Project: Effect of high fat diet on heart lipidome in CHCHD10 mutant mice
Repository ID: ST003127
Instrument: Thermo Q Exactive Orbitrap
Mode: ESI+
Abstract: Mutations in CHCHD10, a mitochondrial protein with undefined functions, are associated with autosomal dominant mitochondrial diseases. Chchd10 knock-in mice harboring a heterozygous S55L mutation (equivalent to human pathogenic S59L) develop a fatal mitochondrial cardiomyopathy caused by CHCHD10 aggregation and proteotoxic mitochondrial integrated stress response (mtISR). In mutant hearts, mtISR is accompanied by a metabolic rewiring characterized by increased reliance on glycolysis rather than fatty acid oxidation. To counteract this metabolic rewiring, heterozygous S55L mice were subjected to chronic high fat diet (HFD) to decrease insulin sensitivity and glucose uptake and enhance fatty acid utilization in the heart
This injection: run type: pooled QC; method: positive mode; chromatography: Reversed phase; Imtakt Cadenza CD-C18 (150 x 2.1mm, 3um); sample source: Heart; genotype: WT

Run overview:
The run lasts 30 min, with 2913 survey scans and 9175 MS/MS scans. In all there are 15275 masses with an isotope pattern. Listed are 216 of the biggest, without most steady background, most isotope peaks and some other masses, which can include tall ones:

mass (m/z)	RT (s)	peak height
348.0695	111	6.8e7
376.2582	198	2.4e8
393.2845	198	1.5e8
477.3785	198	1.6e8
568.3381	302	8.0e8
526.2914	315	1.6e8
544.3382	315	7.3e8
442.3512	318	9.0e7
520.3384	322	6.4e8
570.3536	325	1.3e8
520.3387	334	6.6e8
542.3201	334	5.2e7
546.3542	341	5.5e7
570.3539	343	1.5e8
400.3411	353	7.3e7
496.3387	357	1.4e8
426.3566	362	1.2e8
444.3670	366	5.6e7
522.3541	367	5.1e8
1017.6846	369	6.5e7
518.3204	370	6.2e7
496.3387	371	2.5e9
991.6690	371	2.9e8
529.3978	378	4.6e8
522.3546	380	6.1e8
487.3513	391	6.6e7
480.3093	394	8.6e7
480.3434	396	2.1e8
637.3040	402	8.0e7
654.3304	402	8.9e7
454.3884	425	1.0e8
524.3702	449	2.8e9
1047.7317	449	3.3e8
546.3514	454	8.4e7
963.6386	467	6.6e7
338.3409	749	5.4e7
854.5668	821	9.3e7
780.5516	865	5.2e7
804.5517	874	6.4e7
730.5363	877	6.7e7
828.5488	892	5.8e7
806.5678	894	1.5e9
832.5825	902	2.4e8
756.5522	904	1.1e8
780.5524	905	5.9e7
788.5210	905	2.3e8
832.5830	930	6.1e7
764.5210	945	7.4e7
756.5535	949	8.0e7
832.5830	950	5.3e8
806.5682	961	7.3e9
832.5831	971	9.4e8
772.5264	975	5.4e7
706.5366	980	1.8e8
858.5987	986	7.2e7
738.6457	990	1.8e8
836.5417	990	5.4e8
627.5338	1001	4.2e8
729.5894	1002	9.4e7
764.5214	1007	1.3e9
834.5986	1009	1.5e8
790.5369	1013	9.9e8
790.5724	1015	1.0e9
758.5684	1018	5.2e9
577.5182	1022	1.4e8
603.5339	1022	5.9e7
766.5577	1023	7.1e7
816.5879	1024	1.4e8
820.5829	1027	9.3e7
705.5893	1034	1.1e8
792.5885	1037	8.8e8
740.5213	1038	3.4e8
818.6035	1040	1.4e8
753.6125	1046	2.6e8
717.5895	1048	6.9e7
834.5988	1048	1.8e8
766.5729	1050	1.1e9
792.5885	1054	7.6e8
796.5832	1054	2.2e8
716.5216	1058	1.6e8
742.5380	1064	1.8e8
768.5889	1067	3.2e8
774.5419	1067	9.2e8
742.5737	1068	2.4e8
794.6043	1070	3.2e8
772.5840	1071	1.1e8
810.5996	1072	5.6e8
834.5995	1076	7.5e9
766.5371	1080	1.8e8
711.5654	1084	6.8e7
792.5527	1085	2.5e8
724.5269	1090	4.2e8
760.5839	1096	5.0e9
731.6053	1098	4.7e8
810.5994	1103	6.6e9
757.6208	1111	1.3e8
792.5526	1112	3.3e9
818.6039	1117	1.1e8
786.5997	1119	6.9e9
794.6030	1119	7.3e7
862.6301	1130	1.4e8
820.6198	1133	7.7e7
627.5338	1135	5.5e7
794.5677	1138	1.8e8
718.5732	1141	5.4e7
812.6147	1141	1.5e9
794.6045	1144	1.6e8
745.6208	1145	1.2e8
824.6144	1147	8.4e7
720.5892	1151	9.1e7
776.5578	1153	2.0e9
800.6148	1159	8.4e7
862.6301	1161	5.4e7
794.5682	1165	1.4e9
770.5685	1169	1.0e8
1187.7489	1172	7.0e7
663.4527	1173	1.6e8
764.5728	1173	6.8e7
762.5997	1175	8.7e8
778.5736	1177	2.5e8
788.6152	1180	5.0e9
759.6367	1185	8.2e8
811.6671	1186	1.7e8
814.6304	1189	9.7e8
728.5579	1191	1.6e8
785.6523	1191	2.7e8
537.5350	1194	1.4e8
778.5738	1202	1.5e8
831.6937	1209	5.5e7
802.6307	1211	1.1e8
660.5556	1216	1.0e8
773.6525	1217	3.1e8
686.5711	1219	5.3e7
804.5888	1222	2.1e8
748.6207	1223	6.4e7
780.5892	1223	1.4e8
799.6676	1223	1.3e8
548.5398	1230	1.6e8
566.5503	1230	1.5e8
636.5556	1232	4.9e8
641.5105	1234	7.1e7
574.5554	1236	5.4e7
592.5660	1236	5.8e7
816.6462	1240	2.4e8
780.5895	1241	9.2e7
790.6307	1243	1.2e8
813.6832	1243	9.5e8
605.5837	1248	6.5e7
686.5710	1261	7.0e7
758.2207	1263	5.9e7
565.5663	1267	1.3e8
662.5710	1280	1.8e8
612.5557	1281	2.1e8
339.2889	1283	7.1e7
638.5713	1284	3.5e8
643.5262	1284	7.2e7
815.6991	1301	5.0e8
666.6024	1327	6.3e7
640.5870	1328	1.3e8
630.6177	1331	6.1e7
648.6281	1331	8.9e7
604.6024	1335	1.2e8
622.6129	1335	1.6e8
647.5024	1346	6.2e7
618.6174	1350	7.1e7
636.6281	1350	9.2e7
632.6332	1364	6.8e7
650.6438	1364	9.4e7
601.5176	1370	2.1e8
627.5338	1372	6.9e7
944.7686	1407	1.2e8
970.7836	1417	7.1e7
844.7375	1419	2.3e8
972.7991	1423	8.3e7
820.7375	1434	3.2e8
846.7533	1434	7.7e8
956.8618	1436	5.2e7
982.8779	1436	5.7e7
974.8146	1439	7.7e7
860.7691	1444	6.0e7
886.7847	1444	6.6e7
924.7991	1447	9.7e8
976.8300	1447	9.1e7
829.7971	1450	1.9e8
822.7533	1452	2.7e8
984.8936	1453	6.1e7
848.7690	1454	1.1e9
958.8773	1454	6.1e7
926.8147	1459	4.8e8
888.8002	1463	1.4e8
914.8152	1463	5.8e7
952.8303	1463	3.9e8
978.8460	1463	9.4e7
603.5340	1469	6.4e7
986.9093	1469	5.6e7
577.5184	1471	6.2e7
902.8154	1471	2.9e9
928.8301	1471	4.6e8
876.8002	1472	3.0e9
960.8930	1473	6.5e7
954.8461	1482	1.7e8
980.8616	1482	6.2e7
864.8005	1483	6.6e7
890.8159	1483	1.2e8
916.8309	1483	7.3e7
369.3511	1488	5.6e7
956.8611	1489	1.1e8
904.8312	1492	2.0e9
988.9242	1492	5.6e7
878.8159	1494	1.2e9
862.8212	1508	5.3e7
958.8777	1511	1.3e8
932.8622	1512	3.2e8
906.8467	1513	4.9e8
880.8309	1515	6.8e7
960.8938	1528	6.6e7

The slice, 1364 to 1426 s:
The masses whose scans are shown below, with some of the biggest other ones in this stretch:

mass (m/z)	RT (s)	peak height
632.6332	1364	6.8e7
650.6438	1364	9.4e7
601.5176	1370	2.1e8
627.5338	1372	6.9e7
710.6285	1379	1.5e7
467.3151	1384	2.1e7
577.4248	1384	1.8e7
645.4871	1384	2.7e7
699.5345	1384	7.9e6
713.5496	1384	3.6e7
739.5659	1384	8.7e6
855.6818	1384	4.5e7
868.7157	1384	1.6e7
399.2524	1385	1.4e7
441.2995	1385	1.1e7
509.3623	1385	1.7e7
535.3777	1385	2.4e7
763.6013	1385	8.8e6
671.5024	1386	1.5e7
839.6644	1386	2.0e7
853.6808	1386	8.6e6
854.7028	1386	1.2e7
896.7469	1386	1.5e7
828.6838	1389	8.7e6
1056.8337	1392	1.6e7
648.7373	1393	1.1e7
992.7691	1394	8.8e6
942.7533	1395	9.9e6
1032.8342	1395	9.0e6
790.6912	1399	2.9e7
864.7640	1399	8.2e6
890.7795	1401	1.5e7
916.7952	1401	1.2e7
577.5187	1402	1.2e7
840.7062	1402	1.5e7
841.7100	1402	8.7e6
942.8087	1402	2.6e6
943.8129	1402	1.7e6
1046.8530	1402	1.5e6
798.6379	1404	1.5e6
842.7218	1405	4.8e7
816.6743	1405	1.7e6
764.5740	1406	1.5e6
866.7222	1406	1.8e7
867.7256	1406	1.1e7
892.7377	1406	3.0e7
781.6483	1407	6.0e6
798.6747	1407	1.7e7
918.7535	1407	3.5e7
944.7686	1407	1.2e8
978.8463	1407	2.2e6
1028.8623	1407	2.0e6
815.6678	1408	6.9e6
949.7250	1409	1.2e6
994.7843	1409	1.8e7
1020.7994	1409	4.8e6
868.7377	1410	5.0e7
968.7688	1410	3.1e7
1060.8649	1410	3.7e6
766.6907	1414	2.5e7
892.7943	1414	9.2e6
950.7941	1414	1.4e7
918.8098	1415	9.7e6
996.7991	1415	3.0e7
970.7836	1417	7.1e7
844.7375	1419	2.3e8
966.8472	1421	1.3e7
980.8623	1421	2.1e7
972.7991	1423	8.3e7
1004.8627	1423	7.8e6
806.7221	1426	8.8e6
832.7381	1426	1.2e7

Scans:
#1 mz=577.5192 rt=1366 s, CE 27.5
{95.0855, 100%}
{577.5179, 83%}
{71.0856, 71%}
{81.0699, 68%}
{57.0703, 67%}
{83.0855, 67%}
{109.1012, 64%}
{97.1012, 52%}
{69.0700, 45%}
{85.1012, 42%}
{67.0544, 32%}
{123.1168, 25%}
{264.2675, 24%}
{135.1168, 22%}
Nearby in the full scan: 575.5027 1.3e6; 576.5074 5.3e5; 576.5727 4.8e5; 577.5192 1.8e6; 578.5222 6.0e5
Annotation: Ion formula C37H69O4+; adduct and structure open.
Fragment ions: 577.5179: C37H69O4+ (precursor) | 135.1168: C10H15+ | 123.1168: C9H15+ | 109.1012: C8H13+ | 97.1012: C7H13+ | 95.0855: C7H11+ | 85.1012: C6H13+ | 83.0855: C6H11+ | 81.0699: C6H9+ | 71.0856: C5H11+ | 69.0700: C5H9+ | 67.0544: C5H7+ | 57.0703: C4H9+

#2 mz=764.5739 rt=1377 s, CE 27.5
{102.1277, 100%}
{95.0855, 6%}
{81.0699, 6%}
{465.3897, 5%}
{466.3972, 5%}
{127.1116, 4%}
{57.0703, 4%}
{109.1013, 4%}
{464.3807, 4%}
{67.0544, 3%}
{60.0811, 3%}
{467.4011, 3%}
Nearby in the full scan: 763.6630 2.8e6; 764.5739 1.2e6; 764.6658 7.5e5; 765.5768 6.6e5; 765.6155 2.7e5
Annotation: Low-mass fragments fit 102.1277 C6H16N+, 95.0855 C7H11+, 81.0699 C6H9+. No formula scored well. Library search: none.

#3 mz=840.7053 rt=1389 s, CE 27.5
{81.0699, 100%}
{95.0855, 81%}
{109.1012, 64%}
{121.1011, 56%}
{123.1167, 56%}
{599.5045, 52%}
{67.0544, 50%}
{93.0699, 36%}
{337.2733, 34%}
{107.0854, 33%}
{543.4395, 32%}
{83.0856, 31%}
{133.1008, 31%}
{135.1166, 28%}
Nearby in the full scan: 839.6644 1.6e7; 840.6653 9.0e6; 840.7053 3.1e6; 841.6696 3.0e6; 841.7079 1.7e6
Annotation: Ion formula probably C53H94NO6+. The spectrum may be mixed.
Fragment ions: 599.5045: C39H67O4+ | 543.4395: C35H59O4+ | 337.2733: C21H37O3+ | 135.1166: C10H15+ | 133.1008: C10H13+ | 123.1167: C9H15+ | 121.1011: C9H13+ | 109.1012: C8H13+ | 107.0854: C8H11+ | 95.0855: C7H11+ | 93.0699: C7H9+ | 83.0856: C6H11+ | 81.0699: C6H9+ | 67.0544: C5H7+

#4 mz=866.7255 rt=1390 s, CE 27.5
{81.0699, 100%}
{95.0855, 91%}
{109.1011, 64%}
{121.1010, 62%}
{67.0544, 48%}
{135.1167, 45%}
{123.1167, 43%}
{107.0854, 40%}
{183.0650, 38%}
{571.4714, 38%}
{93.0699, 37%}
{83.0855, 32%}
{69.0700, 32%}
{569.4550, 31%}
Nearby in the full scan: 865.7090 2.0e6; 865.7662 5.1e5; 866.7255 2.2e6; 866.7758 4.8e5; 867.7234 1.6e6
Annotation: Lipid: TG 52:7 (C55H92O6, [M+NH4]+). Sum composition; the individual chains are not resolved.
Fragment ions: 571.4714: C37H63O4+ | 569.4550: C37H61O4+ | 183.0650: C9H11O4+ | 135.1167: C10H15+ | 123.1167: C9H15+ | 121.1010: C9H13+ | 109.1011: C8H13+ | 107.0854: C8H11+ | 95.0855: C7H11+ | 93.0699: C7H9+ | 83.0855: C6H11+ | 81.0699: C6H9+ | 69.0700: C5H9+ | 67.0544: C5H7+

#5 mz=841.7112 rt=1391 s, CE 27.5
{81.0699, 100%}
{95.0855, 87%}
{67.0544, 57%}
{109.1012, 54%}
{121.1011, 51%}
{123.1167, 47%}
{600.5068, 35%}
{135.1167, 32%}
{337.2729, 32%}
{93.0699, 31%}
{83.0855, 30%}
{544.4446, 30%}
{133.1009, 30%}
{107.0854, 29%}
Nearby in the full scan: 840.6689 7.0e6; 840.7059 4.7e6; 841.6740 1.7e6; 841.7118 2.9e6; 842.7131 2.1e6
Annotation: Ion formula probably C53H94NO6+.

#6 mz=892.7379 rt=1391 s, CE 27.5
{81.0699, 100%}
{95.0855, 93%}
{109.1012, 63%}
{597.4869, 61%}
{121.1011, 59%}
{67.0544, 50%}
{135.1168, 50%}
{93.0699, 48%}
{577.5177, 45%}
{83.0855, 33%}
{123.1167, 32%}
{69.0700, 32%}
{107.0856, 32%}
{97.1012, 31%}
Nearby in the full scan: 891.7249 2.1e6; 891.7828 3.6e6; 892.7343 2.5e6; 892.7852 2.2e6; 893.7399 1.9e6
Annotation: [M+NH4]+ of TG 54:8, C57H94O6 (rule-based lipid annotation). Only the total of carbons and double bonds is known.
Fragment ions: 597.4869: C39H65O4+ | 577.5177: C37H69O4+ | 135.1168: C10H15+ | 123.1167: C9H15+ | 121.1011: C9H13+ | 109.1012: C8H13+ | 107.0856: C8H11+ | 97.1012: C7H13+ | 95.0855: C7H11+ | 93.0699: C7H9+ | 83.0855: C6H11+ | 81.0699: C6H9+ | 69.0700: C5H9+ | 67.0544: C5H7+

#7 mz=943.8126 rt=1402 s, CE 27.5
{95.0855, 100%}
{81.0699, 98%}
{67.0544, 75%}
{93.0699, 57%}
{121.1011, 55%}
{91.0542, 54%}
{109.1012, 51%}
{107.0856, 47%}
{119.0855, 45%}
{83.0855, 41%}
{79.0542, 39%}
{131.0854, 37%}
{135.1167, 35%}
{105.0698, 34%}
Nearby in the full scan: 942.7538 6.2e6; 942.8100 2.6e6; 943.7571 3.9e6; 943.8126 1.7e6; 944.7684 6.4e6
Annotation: Low-mass fragments fit 135.1167 C10H15+, 131.0854 C10H11+, 121.1011 C9H13+, 119.0855 C9H11+, 109.1012 C8H13+, 107.0856 C8H11+, 105.0698 C8H9+, 95.0855 C7H11+, 93.0699 C7H9+, 91.0542 C7H7+, 83.0855 C6H11+, 81.0699 C6H9+, 79.0542 C6H7+, 67.0544 C5H7+. No formula scored well. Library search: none. The spectrum may be mixed.

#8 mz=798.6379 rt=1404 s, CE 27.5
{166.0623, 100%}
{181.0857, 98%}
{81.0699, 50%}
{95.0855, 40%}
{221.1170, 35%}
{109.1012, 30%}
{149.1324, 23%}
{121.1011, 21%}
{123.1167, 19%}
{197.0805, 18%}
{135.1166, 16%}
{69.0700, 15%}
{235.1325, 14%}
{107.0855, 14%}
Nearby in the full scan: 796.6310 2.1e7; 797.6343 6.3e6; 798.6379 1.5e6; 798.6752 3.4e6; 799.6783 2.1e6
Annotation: Low-mass fragments fit 149.1324 C11H17+, 135.1166 C10H15+, 123.1167 C9H15+, 121.1011 C9H13+, 109.1012 C8H13+, 107.0855 C8H11+, 95.0855 C7H11+, 81.0699 C6H9+, 69.0700 C5H9+. No formula scored well. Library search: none. The spectrum may be mixed.

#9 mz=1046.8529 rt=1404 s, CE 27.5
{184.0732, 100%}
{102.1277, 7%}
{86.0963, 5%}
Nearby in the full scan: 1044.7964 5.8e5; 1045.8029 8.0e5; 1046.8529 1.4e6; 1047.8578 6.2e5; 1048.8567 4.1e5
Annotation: Low-mass fragments fit 102.1277 C6H16N+, 86.0963 C5H12N+. No formula scored well. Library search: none.

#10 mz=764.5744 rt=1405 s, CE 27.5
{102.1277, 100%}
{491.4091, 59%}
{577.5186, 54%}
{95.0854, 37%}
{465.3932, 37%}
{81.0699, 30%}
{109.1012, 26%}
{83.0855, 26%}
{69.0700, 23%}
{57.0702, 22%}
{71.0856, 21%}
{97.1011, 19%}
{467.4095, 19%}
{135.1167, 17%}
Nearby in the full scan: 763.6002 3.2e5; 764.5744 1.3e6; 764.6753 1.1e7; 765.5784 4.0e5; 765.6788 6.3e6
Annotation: Low-mass fragments fit 135.1167 C10H15+, 109.1012 C8H13+, 102.1277 C6H16N+, 97.1011 C7H13+, 95.0854 C7H11+, 83.0855 C6H11+, 81.0699 C6H9+, 71.0856 C5H11+, 69.0700 C5H9+, 57.0702 C4H9+. No formula scored well. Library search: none. The spectrum may be mixed.

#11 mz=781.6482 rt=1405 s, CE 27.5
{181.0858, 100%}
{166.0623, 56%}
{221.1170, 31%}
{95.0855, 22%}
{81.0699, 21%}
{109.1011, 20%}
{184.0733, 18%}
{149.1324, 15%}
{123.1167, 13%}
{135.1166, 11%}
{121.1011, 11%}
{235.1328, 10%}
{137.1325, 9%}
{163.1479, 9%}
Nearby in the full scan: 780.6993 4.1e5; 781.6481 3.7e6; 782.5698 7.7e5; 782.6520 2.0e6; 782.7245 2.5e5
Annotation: Low-mass fragments fit 163.1479 C12H19+, 149.1324 C11H17+, 137.1325 C10H17+, 135.1166 C10H15+, 123.1167 C9H15+, 121.1011 C9H13+, 109.1011 C8H13+, 95.0855 C7H11+, 81.0699 C6H9+. No formula scored well. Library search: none.

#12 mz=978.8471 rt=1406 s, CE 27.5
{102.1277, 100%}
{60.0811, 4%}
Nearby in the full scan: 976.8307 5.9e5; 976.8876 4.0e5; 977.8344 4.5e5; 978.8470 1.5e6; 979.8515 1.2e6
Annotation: Ion formula probably C63H112NO6+.

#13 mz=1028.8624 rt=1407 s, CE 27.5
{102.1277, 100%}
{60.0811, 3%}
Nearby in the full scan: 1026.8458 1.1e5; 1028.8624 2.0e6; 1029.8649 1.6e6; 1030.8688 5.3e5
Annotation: Ion formula probably C67H114NO6+.
Fragment ions: 102.1277: C6H16N+

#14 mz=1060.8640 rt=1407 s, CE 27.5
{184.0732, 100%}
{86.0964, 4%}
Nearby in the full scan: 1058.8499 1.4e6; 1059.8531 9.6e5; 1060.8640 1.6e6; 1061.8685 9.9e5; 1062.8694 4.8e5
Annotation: Likely formula C64H118NO8P ([M+H]+, ion C64H119NO8P+).

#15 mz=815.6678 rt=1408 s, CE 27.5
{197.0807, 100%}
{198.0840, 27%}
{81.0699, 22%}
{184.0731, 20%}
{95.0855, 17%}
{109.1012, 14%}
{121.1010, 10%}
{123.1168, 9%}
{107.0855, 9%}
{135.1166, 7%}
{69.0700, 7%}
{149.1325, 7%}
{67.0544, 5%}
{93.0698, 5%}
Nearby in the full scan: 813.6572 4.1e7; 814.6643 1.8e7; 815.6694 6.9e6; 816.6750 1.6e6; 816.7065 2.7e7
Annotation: Low-mass fragments fit 149.1325 C11H17+, 135.1166 C10H15+, 123.1168 C9H15+, 121.1010 C9H13+, 109.1012 C8H13+, 107.0855 C8H11+, 95.0855 C7H11+, 81.0699 C6H9+, 69.0700 C5H9+. No formula scored well. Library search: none.

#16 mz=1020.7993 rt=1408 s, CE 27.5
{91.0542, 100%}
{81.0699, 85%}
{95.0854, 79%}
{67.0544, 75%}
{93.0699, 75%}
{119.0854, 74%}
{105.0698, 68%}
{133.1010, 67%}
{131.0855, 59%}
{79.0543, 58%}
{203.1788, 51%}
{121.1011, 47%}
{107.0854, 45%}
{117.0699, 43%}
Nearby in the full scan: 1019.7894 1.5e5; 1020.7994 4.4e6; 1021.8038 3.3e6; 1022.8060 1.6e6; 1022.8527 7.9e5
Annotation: Ion formula C67H106NO6+; adduct and structure open.
Fragment ions: 203.1788: C15H23+ | 133.1010: C10H13+ | 131.0855: C10H11+ | 121.1011: C9H13+ | 119.0854: C9H11+ | 117.0699: C9H9+ | 107.0854: C8H11+ | 105.0698: C8H9+ | 95.0854: C7H11+ | 93.0699: C7H9+ | 91.0542: C7H7+ | 81.0699: C6H9+ | 79.0543: C6H7+ | 67.0544: C5H7+

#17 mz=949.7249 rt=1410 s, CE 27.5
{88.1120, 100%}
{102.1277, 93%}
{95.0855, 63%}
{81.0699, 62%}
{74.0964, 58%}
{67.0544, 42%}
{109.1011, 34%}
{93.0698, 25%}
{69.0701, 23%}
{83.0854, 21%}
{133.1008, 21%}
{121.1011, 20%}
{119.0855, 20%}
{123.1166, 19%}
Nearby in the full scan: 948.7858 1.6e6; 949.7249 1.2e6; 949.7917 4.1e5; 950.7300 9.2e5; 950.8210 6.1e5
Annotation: Ion formula probably C61H98NaO6+.
Fragment ions: 133.1008: C10H13+ | 123.1166: C9H15+ | 121.1011: C9H13+ | 119.0855: C9H11+ | 109.1011: C8H13+ | 95.0855: C7H11+ | 93.0698: C7H9+ | 83.0854: C6H11+ | 81.0699: C6H9+ | 69.0701: C5H9+ | 67.0544: C5H7+

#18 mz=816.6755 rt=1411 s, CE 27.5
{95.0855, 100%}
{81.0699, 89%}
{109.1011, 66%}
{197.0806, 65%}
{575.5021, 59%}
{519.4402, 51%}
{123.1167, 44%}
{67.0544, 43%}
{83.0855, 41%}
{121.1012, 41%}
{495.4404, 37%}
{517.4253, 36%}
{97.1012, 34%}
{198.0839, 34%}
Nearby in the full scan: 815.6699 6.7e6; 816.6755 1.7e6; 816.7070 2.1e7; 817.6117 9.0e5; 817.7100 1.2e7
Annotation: Low-mass fragments fit 123.1167 C9H15+, 121.1012 C9H13+, 109.1011 C8H13+, 97.1012 C7H13+, 95.0855 C7H11+, 83.0855 C6H11+, 81.0699 C6H9+, 67.0544 C5H7+. No formula scored well. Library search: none. The spectrum may be mixed.

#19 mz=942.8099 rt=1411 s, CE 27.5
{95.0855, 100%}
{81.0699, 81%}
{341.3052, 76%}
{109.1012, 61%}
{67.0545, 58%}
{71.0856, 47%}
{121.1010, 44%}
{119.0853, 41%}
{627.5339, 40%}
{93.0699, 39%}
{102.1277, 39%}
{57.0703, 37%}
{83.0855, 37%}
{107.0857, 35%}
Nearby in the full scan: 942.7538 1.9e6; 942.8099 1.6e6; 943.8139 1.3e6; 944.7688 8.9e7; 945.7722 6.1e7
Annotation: Low-mass fragments fit 121.1010 C9H13+, 119.0853 C9H11+, 109.1012 C8H13+, 107.0857 C8H11+, 102.1277 C6H16N+, 95.0855 C7H11+, 93.0699 C7H9+, 83.0855 C6H11+, 81.0699 C6H9+, 71.0856 C5H11+, 67.0545 C5H7+, 57.0703 C4H9+. No formula scored well. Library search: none. The spectrum may be mixed.

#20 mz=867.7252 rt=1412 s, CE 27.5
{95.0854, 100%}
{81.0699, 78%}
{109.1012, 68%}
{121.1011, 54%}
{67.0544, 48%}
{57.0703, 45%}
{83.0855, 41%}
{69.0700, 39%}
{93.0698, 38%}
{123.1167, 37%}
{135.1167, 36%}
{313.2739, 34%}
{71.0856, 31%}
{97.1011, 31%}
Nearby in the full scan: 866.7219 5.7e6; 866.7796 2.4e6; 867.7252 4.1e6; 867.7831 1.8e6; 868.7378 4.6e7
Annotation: Ion formula probably C55H96NO6+.

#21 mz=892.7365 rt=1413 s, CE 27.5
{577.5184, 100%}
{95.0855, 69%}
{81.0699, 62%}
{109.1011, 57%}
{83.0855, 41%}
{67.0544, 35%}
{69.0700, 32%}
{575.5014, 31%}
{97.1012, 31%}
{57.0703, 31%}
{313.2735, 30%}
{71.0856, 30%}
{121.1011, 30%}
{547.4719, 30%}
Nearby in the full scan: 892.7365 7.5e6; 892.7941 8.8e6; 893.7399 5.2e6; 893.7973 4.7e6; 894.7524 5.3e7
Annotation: Likely formula C57H94O6 ([M+NH4]+, ion C57H98NO6+).
Fragment ions: 577.5184: C37H69O4+ | 575.5014: C37H67O4+ | 547.4719: C35H63O4+ | 313.2735: C19H37O3+ | 121.1011: C9H13+ | 109.1011: C8H13+ | 97.1012: C7H13+ | 95.0855: C7H11+ | 83.0855: C6H11+ | 81.0699: C6H9+ | 71.0856: C5H11+ | 69.0700: C5H9+ | 67.0544: C5H7+ | 57.0703: C4H9+

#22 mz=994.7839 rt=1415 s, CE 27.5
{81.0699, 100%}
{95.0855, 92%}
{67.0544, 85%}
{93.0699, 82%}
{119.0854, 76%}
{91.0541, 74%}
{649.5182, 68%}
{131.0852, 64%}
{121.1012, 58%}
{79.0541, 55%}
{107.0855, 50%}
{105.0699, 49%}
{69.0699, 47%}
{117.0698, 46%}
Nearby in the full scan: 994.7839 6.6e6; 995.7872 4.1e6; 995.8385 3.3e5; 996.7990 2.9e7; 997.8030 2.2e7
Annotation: Ion formula C65H104NO6+; adduct and structure open.
Fragment ions: 649.5182: C43H69O4+ | 131.0852: C10H11+ | 121.1012: C9H13+ | 119.0854: C9H11+ | 117.0698: C9H9+ | 107.0855: C8H11+ | 105.0699: C8H9+ | 95.0855: C7H11+ | 93.0699: C7H9+ | 91.0541: C7H7+ | 81.0699: C6H9+ | 79.0541: C6H7+ | 69.0699: C5H9+ | 67.0544: C5H7+

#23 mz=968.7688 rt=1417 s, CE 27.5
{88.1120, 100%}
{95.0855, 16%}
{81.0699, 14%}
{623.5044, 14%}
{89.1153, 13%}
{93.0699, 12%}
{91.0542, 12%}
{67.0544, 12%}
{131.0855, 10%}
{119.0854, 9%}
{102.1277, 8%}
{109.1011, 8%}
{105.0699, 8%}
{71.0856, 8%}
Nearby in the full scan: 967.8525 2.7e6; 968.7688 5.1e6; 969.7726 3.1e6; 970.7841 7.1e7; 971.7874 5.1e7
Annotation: Ion formula C63H102NO6+; adduct and structure open. Class: Glycerolipids.
Fragment ions: 623.5044: C41H67O4+ | 131.0855: C10H11+ | 119.0854: C9H11+ | 109.1011: C8H13+ | 105.0699: C8H9+ | 95.0855: C7H11+ | 93.0699: C7H9+ | 91.0542: C7H7+ | 81.0699: C6H9+ | 71.0856: C5H11+ | 67.0544: C5H7+

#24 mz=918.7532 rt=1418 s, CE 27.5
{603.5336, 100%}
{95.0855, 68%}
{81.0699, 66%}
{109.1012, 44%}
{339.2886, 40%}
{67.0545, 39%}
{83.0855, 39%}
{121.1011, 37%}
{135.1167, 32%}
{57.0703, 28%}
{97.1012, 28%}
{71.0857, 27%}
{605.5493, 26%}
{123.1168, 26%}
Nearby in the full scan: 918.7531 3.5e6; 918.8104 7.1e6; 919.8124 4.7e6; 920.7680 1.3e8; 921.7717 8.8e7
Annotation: Ion formula C59H100NO6+; adduct and structure open. Class: Glycerolipids.
Fragment ions: 605.5493: C39H73O4+ | 603.5336: C39H71O4+ | 339.2886: C21H39O3+ | 135.1167: C10H15+ | 123.1168: C9H15+ | 121.1011: C9H13+ | 109.1012: C8H13+ | 97.1012: C7H13+ | 95.0855: C7H11+ | 83.0855: C6H11+ | 81.0699: C6H9+ | 71.0857: C5H11+ | 67.0545: C5H7+ | 57.0703: C4H9+

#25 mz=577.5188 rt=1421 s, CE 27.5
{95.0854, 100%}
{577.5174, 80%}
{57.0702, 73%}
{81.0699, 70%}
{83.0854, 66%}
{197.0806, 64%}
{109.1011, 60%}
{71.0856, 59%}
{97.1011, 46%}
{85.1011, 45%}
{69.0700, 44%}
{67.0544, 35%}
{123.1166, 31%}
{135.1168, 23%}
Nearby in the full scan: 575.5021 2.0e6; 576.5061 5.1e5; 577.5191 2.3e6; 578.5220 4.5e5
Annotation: Ion formula C37H69O4+; adduct and structure open. Class: Glycerolipids.
Fragment ions: 577.5174: C37H69O4+ (precursor) | 197.0806: C10H13O4+ | 135.1168: C10H15+ | 123.1166: C9H15+ | 109.1011: C8H13+ | 97.1011: C7H13+ | 95.0854: C7H11+ | 85.1011: C6H13+ | 83.0854: C6H11+ | 81.0699: C6H9+ | 71.0856: C5H11+ | 69.0700: C5H9+ | 67.0544: C5H7+ | 57.0702: C4H9+

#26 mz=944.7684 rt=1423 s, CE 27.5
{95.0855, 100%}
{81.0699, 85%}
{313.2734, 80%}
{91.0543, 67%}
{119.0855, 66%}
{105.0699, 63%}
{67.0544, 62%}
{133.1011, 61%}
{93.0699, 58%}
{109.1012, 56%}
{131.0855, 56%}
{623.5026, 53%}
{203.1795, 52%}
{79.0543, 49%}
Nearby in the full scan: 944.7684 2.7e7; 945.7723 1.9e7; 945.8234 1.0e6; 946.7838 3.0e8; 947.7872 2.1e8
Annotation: Ion formula probably C61H102NO6+.
Fragment ions: 623.5026: C41H67O4+ | 313.2734: C19H37O3+ | 203.1795: C15H23+ | 133.1011: C10H13+ | 131.0855: C10H11+ | 119.0855: C9H11+ | 109.1012: C8H13+ | 105.0699: C8H9+ | 95.0855: C7H11+ | 93.0699: C7H9+ | 91.0543: C7H7+ | 81.0699: C6H9+ | 79.0543: C6H7+ | 67.0544: C5H7+

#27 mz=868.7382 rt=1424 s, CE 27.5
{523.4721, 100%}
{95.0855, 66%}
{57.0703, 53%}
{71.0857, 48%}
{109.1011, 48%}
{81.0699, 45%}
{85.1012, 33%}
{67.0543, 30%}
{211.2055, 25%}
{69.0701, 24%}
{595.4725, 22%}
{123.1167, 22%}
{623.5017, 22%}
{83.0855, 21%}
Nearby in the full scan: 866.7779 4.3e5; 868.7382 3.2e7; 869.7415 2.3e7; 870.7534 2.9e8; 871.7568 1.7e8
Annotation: Lipid: TG 52:6 (C55H94O6, [M+NH4]+).
Fragment ions: 623.5017: C41H67O4+ | 595.4725: C39H63O4+ | 523.4721: C33H63O4+ | 211.2055: C14H27O+ | 123.1167: C9H15+ | 109.1011: C8H13+ | 95.0855: C7H11+ | 85.1012: C6H13+ | 83.0855: C6H11+ | 81.0699: C6H9+ | 71.0857: C5H11+ | 69.0701: C5H9+ | 67.0543: C5H7+ | 57.0703: C4H9+

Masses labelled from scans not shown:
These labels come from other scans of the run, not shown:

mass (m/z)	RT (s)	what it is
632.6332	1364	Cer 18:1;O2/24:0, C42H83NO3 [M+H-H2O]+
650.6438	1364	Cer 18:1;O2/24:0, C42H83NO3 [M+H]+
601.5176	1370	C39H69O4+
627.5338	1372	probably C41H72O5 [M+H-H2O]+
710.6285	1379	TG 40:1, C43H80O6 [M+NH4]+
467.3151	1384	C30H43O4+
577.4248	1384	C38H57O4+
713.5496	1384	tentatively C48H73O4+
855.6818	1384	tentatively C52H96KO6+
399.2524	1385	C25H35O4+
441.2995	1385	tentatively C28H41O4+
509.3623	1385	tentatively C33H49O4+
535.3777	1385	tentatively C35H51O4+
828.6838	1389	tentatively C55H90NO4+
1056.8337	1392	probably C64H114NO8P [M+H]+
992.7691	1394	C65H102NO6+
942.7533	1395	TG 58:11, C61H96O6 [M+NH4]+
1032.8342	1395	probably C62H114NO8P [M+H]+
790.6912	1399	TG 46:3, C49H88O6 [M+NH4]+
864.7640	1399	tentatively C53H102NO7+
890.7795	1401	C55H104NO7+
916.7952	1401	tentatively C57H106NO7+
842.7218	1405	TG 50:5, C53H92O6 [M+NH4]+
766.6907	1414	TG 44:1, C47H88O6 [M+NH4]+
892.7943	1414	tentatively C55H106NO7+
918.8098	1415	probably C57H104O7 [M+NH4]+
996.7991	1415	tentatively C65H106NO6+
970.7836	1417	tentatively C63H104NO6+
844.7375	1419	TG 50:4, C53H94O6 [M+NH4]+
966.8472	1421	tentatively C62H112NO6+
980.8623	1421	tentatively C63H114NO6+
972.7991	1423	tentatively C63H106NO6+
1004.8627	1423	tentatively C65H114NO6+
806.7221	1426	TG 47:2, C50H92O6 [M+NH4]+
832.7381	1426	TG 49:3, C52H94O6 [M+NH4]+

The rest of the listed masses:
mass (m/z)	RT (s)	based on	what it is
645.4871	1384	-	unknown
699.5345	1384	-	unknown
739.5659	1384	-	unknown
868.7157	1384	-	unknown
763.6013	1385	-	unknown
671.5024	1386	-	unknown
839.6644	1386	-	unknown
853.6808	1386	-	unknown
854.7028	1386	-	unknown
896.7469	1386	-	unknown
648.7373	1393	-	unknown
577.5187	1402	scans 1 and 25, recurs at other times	C37H69O4+ (perhaps background, or a peak's tail)
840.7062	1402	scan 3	tentatively C53H94NO6+ (the spectrum may be mixed)
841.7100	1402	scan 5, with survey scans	probably an isotope peak of 840.7062
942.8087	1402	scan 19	unknown
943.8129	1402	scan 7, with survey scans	probably an isotope peak of 942.8087
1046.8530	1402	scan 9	unknown
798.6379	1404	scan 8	unknown
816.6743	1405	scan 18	unknown
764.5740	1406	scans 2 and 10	unknown
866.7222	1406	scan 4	TG 52:7, C55H92O6 [M+NH4]+
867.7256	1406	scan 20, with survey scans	probably an isotope peak of 866.7222
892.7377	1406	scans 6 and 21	TG 54:8, C57H94O6 [M+NH4]+
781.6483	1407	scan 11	unknown
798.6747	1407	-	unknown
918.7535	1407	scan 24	C59H100NO6+
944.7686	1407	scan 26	tentatively C61H102NO6+
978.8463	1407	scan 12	tentatively C63H112NO6+
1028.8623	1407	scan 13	tentatively C67H114NO6+
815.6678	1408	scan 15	unknown
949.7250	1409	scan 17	tentatively C61H98NaO6+
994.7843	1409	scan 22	C65H104NO6+
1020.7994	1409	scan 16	C67H106NO6+
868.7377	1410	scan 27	TG 52:6, C55H94O6 [M+NH4]+
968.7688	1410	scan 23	C63H102NO6+
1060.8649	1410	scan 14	probably C64H118NO8P [M+H]+
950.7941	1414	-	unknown